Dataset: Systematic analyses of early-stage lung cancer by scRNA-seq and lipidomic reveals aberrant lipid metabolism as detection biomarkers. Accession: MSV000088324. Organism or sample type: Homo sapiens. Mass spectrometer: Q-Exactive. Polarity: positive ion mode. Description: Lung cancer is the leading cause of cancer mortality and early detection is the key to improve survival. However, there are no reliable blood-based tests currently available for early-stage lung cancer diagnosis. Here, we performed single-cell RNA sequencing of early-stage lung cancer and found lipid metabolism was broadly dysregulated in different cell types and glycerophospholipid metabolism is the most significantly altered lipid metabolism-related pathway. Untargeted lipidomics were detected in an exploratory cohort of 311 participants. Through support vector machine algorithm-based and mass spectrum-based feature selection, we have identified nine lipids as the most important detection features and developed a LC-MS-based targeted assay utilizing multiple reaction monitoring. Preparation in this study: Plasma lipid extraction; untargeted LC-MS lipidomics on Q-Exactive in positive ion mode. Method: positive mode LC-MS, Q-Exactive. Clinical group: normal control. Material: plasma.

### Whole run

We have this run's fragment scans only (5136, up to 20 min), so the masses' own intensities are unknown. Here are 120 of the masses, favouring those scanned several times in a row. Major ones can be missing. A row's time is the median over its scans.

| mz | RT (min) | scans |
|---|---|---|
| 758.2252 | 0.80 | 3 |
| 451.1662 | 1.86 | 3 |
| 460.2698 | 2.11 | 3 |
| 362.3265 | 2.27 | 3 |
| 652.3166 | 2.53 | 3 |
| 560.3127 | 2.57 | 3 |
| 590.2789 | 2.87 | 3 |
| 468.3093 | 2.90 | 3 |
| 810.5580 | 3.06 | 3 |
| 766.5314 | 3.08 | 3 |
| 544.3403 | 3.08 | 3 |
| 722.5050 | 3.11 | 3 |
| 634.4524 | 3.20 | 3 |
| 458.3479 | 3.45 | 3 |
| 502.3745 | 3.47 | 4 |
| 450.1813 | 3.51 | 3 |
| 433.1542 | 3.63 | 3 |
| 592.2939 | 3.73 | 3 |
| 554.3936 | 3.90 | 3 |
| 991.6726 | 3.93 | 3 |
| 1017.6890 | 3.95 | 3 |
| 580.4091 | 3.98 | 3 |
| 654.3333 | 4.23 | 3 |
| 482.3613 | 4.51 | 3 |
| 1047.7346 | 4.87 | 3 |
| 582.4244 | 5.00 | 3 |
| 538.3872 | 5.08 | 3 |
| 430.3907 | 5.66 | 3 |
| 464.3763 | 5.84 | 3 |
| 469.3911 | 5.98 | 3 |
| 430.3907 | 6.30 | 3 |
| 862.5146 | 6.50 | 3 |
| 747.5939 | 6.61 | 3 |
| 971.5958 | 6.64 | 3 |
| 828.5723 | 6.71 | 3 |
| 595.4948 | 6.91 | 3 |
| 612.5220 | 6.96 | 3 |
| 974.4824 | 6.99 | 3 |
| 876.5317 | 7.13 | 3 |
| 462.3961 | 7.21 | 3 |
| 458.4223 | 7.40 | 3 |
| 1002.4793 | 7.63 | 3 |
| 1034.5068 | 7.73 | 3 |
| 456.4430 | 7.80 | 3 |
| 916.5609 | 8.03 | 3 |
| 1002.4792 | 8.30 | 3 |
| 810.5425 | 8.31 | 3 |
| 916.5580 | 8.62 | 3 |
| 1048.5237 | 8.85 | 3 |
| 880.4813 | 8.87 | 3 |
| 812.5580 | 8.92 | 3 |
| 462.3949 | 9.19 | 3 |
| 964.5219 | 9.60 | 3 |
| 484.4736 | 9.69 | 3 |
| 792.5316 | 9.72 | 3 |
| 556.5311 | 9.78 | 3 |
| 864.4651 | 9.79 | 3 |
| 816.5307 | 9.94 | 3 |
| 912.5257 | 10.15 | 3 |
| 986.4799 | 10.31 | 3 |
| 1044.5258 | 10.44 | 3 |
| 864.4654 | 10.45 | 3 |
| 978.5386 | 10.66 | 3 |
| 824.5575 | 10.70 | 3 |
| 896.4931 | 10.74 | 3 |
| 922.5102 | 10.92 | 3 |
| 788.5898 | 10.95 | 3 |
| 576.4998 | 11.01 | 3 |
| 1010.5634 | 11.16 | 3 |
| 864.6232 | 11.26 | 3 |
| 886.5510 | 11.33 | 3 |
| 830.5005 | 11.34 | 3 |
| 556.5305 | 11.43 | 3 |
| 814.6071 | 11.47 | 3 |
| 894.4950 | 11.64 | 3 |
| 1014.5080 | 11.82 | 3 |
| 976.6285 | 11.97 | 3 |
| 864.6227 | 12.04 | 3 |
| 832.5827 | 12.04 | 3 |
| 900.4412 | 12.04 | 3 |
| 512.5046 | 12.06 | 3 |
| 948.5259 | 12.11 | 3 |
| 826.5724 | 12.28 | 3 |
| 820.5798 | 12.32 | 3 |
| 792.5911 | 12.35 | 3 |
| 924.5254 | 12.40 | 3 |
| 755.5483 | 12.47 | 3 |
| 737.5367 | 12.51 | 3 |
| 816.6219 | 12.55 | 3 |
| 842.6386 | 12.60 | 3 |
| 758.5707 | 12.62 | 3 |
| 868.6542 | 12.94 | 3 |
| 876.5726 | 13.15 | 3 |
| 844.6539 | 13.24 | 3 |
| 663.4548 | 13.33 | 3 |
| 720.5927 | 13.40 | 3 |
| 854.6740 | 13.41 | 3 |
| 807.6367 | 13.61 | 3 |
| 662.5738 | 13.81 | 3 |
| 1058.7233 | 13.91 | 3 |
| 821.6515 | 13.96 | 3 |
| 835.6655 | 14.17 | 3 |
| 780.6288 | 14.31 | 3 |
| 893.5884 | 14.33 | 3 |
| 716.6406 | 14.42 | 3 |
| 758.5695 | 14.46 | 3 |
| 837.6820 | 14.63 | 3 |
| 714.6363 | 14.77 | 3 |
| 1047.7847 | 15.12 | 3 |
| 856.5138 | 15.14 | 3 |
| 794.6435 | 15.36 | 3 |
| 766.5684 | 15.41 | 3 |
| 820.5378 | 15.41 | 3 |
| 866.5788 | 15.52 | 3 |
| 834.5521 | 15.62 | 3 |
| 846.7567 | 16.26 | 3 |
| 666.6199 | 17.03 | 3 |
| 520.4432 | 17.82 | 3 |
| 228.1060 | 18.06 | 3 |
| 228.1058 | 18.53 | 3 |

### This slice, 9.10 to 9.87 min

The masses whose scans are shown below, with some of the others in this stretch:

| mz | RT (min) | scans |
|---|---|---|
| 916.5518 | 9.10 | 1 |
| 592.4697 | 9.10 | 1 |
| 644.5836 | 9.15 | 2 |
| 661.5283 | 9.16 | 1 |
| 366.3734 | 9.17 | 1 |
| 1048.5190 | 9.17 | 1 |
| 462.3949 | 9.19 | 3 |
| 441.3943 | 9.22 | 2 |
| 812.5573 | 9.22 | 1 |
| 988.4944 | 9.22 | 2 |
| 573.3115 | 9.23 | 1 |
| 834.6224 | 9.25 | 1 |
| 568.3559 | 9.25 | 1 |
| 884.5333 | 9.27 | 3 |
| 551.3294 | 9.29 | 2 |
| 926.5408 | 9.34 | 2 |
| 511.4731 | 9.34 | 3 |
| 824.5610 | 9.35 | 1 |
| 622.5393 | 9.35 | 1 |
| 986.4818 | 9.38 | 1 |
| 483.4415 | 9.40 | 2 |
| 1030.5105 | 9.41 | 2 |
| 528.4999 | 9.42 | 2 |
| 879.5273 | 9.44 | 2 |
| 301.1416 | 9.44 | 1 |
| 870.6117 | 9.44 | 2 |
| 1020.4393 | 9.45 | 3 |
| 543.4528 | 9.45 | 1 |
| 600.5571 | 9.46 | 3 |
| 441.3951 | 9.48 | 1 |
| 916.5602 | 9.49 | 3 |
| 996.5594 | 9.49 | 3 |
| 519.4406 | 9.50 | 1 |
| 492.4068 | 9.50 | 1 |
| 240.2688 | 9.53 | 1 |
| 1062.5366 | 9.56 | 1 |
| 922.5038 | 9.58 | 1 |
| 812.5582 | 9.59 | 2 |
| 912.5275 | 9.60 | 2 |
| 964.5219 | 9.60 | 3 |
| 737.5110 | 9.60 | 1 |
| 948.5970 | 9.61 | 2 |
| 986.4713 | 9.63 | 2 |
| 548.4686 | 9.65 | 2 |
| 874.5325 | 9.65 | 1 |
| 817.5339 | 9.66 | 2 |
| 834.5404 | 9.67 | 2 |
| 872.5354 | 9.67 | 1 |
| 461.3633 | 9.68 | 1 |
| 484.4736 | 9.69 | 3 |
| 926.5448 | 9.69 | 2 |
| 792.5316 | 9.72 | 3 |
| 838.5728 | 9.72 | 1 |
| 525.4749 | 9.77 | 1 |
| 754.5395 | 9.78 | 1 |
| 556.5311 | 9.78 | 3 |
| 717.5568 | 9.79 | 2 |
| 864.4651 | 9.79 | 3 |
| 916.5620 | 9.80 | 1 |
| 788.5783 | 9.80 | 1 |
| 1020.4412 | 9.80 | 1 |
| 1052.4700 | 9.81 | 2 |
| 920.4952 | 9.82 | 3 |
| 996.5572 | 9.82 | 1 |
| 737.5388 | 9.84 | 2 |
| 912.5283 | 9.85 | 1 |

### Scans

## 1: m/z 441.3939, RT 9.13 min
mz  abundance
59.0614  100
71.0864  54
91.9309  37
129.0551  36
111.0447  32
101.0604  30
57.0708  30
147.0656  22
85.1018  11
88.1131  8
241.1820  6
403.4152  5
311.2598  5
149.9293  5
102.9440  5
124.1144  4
C27H53O4+; most likely C27H52O4 as [M+H]+. No structure assigned. Confidence 0.89. Class: Fatty Acyls.
Possible structures for C27H52O4 [M+H]+ (probability):
  CCCCCCCCCCCCCOC(=O)CCCCC(=O)OCCCCCCCC (in silico): 0.14
  not listed: 0.86
Peaks:
  311.2598 C19H35O3+
  241.1820 C14H25O3+
  147.0656 C6H11O4+
  129.0551 C6H9O3+
  111.0447 C6H7O2+
  101.0604 C5H9O2+
  85.1018 C6H13+
  71.0864 C5H11+
  57.0708 C4H9+

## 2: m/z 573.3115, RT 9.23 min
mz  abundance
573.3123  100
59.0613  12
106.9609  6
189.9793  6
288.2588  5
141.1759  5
Best ion formula, uncertain: C34H47NaO4P+. Another ion of the same compound would help confirm this.

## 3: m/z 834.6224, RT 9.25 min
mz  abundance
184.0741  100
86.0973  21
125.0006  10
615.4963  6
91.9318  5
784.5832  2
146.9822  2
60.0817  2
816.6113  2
C45H89NO10P+; most likely C45H88NO10P as [M+H]+. No structure assigned. Confidence 0.74. Class: Glycerophospholipids. This scan alone may not settle the call.
Peaks:
  125.0006 C2H6O4P+
  86.0973 C5H12N+

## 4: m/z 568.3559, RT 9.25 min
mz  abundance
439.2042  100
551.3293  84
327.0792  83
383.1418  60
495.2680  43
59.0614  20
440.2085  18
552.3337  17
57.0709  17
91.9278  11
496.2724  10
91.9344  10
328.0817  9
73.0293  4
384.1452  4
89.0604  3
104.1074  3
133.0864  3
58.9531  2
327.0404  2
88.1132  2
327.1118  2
C34H51NO4P+; most likely C34H47O4P as [M+NH4]+. No structure assigned. Confidence 0.89. Class: Organic phosphoric acids and derivatives.
Possible structures for C34H47O4P [M+NH4]+ (probability):
  bis(2,4-ditert-butylphenyl) phenyl phosphate, CC(C)(C)c1ccc(OP(=O)(Oc2ccccc2)Oc2ccc(C(C)(C)C)cc2C(C)(C)C)c(C(C)(C)C)c1: 0.44
  CC(C)(C)c1ccc(OP(=O)(Oc2ccc(C(C)(C)C)cc2)Oc2ccc(C(C)(C)C)cc2C(C)(C)C)cc1 (in silico): 0.04
  not listed: 0.52
Peaks:
  551.3293 C34H48O4P+
  495.2680 C30H40O4P+
  439.2042 C26H32O4P+
  383.1418 C22H24O4P+
  327.0792 C18H16O4P+
  57.0709 C4H9+

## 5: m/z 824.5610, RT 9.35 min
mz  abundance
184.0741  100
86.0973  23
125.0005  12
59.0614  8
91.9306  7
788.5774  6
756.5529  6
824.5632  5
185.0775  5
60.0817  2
A weak lead: PC 36:2, C44H84NO8P, [M+K]+. Another ion of the same compound would help confirm this. Confidence 0.54.
Peaks:
  824.5632 C44H84KNO8P+ precursor
  86.0973 C5H12N+

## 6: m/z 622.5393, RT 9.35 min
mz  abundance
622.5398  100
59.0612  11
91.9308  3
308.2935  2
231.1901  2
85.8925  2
Best ion formula, uncertain: C36H73NNaO5+. Another ion of the same compound would help confirm this.

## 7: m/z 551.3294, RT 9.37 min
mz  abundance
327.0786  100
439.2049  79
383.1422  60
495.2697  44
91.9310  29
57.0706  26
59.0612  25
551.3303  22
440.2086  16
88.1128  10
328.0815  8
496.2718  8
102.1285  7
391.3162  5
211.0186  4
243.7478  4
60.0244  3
Elutes with scan 4, and the two masses fit one molecule, C34H47O4P, as [M+NH4]+ there and [M+H]+ here. [M+H]+ of C34H47O4P; best candidate, uncertain: bis(2,4-ditert-butylphenyl) phenyl phosphate, CC(C)(C)c1ccc(OP(=O)(Oc2ccccc2)Oc2ccc(C(C)(C)C)cc2C(C)(C)C)c(C(C)(C)C)c1. Confidence 0.67. Class: Organic phosphoric acids and derivatives.
Possible structures for C34H47O4P [M+H]+ (probability):
  bis(2,4-ditert-butylphenyl) phenyl phosphate, CC(C)(C)c1ccc(OP(=O)(Oc2ccccc2)Oc2ccc(C(C)(C)C)cc2C(C)(C)C)c(C(C)(C)C)c1: 0.67
  not listed: 0.33
Peaks:
  551.3303 C34H48O4P+ precursor
  495.2697 C30H40O4P+
  439.2049 C26H32O4P+
  383.1422 C22H24O4P+
  327.0786 C18H16O4P+
  57.0706 C4H9+

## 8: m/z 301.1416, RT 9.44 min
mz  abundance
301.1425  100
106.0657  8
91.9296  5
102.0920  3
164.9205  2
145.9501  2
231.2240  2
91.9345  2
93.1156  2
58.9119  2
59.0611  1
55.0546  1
Fragments with one fitting formula: 106.0657 C7H8N+, 59.0611 C2H7N2+, 55.0546 C4H7+. No confident formula. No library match.

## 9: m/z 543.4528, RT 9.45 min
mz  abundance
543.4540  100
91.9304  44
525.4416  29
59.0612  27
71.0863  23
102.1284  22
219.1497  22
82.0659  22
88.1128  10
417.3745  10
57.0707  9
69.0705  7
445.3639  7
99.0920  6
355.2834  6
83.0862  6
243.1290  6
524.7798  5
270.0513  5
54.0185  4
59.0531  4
Fragments with one fitting formula: 102.1284 C6H16N+, 99.0920 C5H11N2+, 88.1128 C5H14N+, 83.0862 C6H11+, 82.0659 C5H8N+, 71.0863 C5H11+, 69.0705 C5H9+, 59.0612 C2H7N2+, 57.0707 C4H9+. No confident formula. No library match.

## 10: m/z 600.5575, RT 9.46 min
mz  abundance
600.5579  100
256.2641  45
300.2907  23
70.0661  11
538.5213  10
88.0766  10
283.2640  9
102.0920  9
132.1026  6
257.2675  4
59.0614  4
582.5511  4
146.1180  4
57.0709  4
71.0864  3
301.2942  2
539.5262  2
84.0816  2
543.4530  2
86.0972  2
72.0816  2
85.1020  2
A weak lead: Cer 36:0;O4, C36H73NO5, [M+H]+. This scan alone may not settle the call. Confidence 0.56.
Peaks:
  600.5579 C36H74NO5+ precursor
  582.5511 C36H72NO4+
  538.5213 C34H68NO3+
  300.2907 C18H38NO2+
  283.2640 C18H35O2+
  256.2641 C16H34NO+
  146.1180 C7H16NO2+
  132.1026 C6H14NO2+
  102.0920 C5H12NO+
  88.0766 C4H10NO+
  84.0816 C5H10N+
  71.0864 C5H11+
  70.0661 C4H8N+
  57.0709 C4H9+

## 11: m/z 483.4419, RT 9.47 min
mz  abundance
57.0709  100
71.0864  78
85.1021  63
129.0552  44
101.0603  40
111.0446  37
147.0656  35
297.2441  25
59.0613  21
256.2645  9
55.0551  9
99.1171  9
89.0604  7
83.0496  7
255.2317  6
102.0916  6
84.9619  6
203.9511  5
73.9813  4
C30H59O4+; most likely C30H58O4 as [M+H]+. No structure assigned. Confidence 0.98. Class: Fatty Acyls.
Possible structures for C30H58O4 [M+H]+ (probability):
  bis(10-methylundecyl) hexanedioate, CC(C)CCCCCCCCCOC(=O)CCCCC(=O)OCCCCCCCCCC(C)C: 0.24
  didodecyl hexanedioate, CCCCCCCCCCCCOC(=O)CCCCC(=O)OCCCCCCCCCCCC: 0.09
  bis(2-ethyldecyl) hexanedioate, CCCCCCCCC(CC)COC(=O)CCCCC(=O)OCC(CC)CCCCCCCC: 0.05
  bis(2-butyloctyl) hexanedioate, CCCCCCC(CCCC)COC(=O)CCCCC(=O)OCC(CCCC)CCCCCC: 0.04
  not listed: 0.58
Peaks:
  297.2441 C18H33O3+
  255.2317 C16H31O2+
  147.0656 C6H11O4+
  129.0552 C6H9O3+
  111.0446 C6H7O2+
  101.0603 C5H9O2+
  99.1171 C7H15+
  85.1021 C6H13+
  83.0496 C5H7O+
  71.0864 C5H11+
  57.0709 C4H9+
  55.0551 C4H7+

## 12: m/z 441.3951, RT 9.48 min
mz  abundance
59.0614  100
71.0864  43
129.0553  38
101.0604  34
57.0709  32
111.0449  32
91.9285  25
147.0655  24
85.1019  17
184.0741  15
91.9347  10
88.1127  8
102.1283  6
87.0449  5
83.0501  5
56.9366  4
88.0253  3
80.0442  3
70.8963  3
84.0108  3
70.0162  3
C27H53O4+; most likely C27H52O4 as [M+H]+. No structure assigned. Confidence 0.89. Class: Fatty Acyls.
Possible structures for C27H52O4 [M+H]+ (probability):
  CCCCCCCCCCCCCOC(=O)CCCCC(=O)OCCCCCCCC (in silico): 0.14
  not listed: 0.86
Peaks:
  147.0655 C6H11O4+
  129.0553 C6H9O3+
  111.0449 C6H7O2+
  101.0604 C5H9O2+
  87.0449 C4H7O2+
  85.1019 C6H13+
  83.0501 C5H7O+
  71.0864 C5H11+
  57.0709 C4H9+

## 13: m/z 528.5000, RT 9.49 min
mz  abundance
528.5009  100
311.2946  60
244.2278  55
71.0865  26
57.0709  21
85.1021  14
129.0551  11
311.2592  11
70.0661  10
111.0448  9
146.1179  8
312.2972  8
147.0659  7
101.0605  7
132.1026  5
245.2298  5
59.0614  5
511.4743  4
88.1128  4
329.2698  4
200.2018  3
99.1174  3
The ion is C32H66NO4+. Confidence 0.99. Class: Fatty Acyls.
Peaks:
  528.5009 C32H66NO4+ precursor
  511.4743 C32H63O4+
  329.2698 C19H37O4+
  311.2946 C20H39O2+
  244.2278 C14H30NO2+
  200.2018 C12H26NO+
  147.0659 C6H11O4+
  129.0551 C6H9O3+
  111.0448 C6H7O2+
  101.0605 C5H9O2+
  99.1174 C7H15+
  85.1021 C6H13+
  71.0865 C5H11+
  57.0709 C4H9+

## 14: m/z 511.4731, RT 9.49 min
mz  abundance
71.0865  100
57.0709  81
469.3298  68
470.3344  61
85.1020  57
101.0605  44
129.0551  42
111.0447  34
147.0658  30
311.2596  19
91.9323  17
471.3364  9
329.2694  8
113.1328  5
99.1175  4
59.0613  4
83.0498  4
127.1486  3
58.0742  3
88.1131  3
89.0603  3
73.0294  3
The ion is C32H63O4+. Confidence 0.99. Class: Fatty Acyls.
Peaks:
  329.2694 C19H37O4+
  311.2596 C19H35O3+
  147.0658 C6H11O4+
  129.0551 C6H9O3+
  113.1328 C8H17+
  111.0447 C6H7O2+
  101.0605 C5H9O2+
  99.1175 C7H15+
  85.1020 C6H13+
  71.0865 C5H11+
  57.0709 C4H9+

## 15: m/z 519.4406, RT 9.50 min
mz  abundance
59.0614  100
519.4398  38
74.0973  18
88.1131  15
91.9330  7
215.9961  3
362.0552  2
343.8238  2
Best ion formula, uncertain: C31H60NaO4+. Another ion of the same compound would help confirm this. Some main peaks are unassigned, so the spectrum may be mixed.

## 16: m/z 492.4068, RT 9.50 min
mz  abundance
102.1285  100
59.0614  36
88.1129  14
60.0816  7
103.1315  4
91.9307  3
Best ion formula, uncertain: C30H54NO4+. Confidence 0.65.
Peaks:
  102.1285 C6H16N+
  88.1129 C5H14N+
  60.0816 C3H10N+

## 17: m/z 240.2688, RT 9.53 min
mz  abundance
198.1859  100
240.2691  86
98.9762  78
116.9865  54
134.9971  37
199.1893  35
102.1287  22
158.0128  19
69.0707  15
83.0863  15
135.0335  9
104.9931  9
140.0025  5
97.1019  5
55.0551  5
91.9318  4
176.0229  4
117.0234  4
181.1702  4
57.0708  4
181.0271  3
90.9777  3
The ion is C16H34N+. This scan alone may not settle the call. Some main peaks are unassigned, so the spectrum may be mixed.

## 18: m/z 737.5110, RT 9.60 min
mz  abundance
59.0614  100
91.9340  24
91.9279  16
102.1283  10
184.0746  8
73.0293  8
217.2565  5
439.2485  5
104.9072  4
Fragments with one fitting formula: 102.1283 C6H16N+, 73.0293 C3H5O2+, 59.0614 C2H7N2+. No confident formula. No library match.

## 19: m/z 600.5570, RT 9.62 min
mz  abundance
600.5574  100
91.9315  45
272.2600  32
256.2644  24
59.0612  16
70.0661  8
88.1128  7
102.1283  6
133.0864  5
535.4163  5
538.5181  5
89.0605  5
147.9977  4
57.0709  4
Best ion formula, uncertain: C36H74NO5+. This scan alone may not settle the call. Confidence 0.69.
Peaks:
  600.5574 C36H74NO5+ precursor
  272.2600 C16H34NO2+
  256.2644 C16H34NO+
  102.1283 C6H16N+
  88.1128 C5H14N+
  70.0661 C4H8N+
  57.0709 C4H9+

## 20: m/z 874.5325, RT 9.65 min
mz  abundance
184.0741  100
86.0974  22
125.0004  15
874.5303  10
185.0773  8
Best ion formula, uncertain: C48H77NO11P+. Confidence 0.68. Class: Glycerophospholipids.
Peaks:
  874.5303 C48H77NO11P+ precursor
  125.0004 C2H6O4P+
  86.0974 C5H12N+

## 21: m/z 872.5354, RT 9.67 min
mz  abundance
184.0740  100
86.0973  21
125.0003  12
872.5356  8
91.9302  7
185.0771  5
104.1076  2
Best ion formula, uncertain: C47H80NNaO10P+. Another ion of the same compound would help confirm this. Confidence 0.65.
Peaks:
  86.0973 C5H12N+

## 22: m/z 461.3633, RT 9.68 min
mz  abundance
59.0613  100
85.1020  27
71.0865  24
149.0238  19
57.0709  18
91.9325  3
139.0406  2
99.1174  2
The ion is C29H49O4+. This scan alone may not settle the call. Some main peaks are unassigned, so the spectrum may be mixed.

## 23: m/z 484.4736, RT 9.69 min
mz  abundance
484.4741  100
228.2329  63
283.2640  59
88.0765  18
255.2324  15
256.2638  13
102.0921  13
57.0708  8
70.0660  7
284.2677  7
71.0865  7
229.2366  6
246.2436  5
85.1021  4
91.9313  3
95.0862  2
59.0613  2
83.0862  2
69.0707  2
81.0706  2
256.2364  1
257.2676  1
Best ion formula, uncertain: C30H62NO3+. Confidence 0.75.
Peaks:
  484.4741 C30H62NO3+ precursor
  283.2640 C18H35O2+
  256.2638 C16H34NO+
  255.2324 C16H31O2+
  246.2436 C14H32NO2+
  228.2329 C14H30NO+
  102.0921 C5H12NO+
  88.0765 C4H10NO+
  85.1021 C6H13+
  71.0865 C5H11+
  70.0660 C4H8N+
  57.0708 C4H9+

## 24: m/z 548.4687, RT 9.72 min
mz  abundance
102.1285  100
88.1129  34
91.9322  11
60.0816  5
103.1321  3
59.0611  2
Fragments with one fitting formula: 102.1285 C6H16N+, 88.1129 C5H14N+, 60.0816 C3H10N+. Ranked ion formulas (unconfirmed): C34H62NO4+, score 0.66. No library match.

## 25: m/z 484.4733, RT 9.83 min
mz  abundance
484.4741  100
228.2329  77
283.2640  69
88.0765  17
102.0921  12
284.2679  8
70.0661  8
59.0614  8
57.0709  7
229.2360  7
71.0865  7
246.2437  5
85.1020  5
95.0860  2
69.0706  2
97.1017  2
Best ion formula, uncertain: C30H62NO3+. Confidence 0.66.
Peaks:
  484.4741 C30H62NO3+ precursor
  283.2640 C18H35O2+
  246.2437 C14H32NO2+
  228.2329 C14H30NO+
  85.1020 C6H13+
  71.0865 C5H11+
  57.0709 C4H9+

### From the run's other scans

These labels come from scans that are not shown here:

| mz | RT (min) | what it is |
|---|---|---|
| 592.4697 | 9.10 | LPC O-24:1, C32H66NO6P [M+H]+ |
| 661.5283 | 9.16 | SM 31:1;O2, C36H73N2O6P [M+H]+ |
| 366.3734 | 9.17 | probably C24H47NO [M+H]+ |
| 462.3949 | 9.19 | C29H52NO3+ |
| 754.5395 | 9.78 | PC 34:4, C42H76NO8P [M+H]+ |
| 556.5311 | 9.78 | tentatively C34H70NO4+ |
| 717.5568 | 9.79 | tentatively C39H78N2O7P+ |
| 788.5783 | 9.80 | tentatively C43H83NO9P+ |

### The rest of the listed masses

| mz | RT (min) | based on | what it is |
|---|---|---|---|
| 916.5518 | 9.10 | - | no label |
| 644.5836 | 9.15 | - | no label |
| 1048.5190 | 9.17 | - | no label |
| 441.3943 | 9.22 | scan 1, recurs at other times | probably C27H52O4 [M+H]+ (perhaps background, or a peak's tail) |
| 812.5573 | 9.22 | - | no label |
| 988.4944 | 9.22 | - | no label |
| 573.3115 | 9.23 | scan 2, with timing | probably [M+Na]+ of the molecule that gives 551.3294 (tentatively bis(2,4-ditert-butylphenyl) phenyl phosphate), usually a lab contaminant |
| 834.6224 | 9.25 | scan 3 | probably C45H88NO10P [M+H]+ |
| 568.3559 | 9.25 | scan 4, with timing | probably [M+NH4]+ of the molecule that gives 551.3294 (tentatively bis(2,4-ditert-butylphenyl) phenyl phosphate), usually a lab contaminant |
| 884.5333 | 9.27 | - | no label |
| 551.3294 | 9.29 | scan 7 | tentatively bis(2,4-ditert-butylphenyl) phenyl phosphate, C34H47O4P [M+H]+, usually a lab contaminant |
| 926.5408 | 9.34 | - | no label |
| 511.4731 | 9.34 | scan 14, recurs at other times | C32H63O4+ (perhaps background, or a peak's tail) |
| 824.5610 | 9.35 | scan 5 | tentatively PC 36:2, C44H84NO8P [M+K]+ |
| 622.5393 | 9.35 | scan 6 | tentatively C36H73NNaO5+ |
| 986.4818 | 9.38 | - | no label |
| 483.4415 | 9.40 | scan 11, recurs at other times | probably C30H58O4 [M+H]+ (perhaps background, or a peak's tail) |
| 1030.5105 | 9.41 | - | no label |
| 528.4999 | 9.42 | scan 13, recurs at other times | C32H66NO4+ (perhaps background, or a peak's tail) |
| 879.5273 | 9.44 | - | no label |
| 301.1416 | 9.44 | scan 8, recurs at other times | no label (perhaps background, or a peak's tail) |
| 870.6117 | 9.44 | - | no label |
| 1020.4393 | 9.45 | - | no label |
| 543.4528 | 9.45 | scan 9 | no label |
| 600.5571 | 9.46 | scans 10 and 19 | tentatively Cer 36:0;O4, C36H73NO5 [M+H]+ |
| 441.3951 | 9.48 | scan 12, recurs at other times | probably C27H52O4 [M+H]+ (perhaps background, or a peak's tail) |
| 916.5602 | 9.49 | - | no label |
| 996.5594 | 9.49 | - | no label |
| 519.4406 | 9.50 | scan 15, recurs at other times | tentatively C31H60NaO4+ (the spectrum may be mixed) (perhaps background, or a peak's tail) |
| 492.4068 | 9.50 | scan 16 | tentatively C30H54NO4+ |
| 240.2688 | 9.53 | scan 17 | probably C16H34N+ (the spectrum may be mixed) |
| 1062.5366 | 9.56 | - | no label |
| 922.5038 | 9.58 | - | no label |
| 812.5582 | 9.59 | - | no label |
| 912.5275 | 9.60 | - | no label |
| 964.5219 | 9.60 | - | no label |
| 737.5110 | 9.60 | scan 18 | no label |
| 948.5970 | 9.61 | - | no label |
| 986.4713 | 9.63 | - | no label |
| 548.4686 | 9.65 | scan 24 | no label |
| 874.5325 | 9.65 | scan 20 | tentatively C48H77NO11P+ |
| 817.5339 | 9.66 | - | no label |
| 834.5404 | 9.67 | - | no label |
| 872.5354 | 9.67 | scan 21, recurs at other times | tentatively C47H80NNaO10P+ (perhaps background, or a peak's tail) |
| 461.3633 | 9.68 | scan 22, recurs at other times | probably C29H49O4+ (the spectrum may be mixed) (perhaps background, or a peak's tail) |
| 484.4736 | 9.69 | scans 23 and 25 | tentatively C30H62NO3+ |
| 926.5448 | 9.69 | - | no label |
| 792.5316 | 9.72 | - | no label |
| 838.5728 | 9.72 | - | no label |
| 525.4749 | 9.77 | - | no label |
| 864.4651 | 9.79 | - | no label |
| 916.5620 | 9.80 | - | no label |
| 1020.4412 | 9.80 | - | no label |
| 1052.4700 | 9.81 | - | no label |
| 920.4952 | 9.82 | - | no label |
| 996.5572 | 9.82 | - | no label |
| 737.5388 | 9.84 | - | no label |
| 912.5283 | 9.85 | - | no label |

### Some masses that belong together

- At 9.29 min, 3 masses probably come from one molecule, tentatively bis(2,4-ditert-butylphenyl) phenyl phosphate (C34H47O4P), usually a lab contaminant: 551.3294 [M+H]+, 573.3115 [M+Na]+ and 568.3559 [M+NH4]+.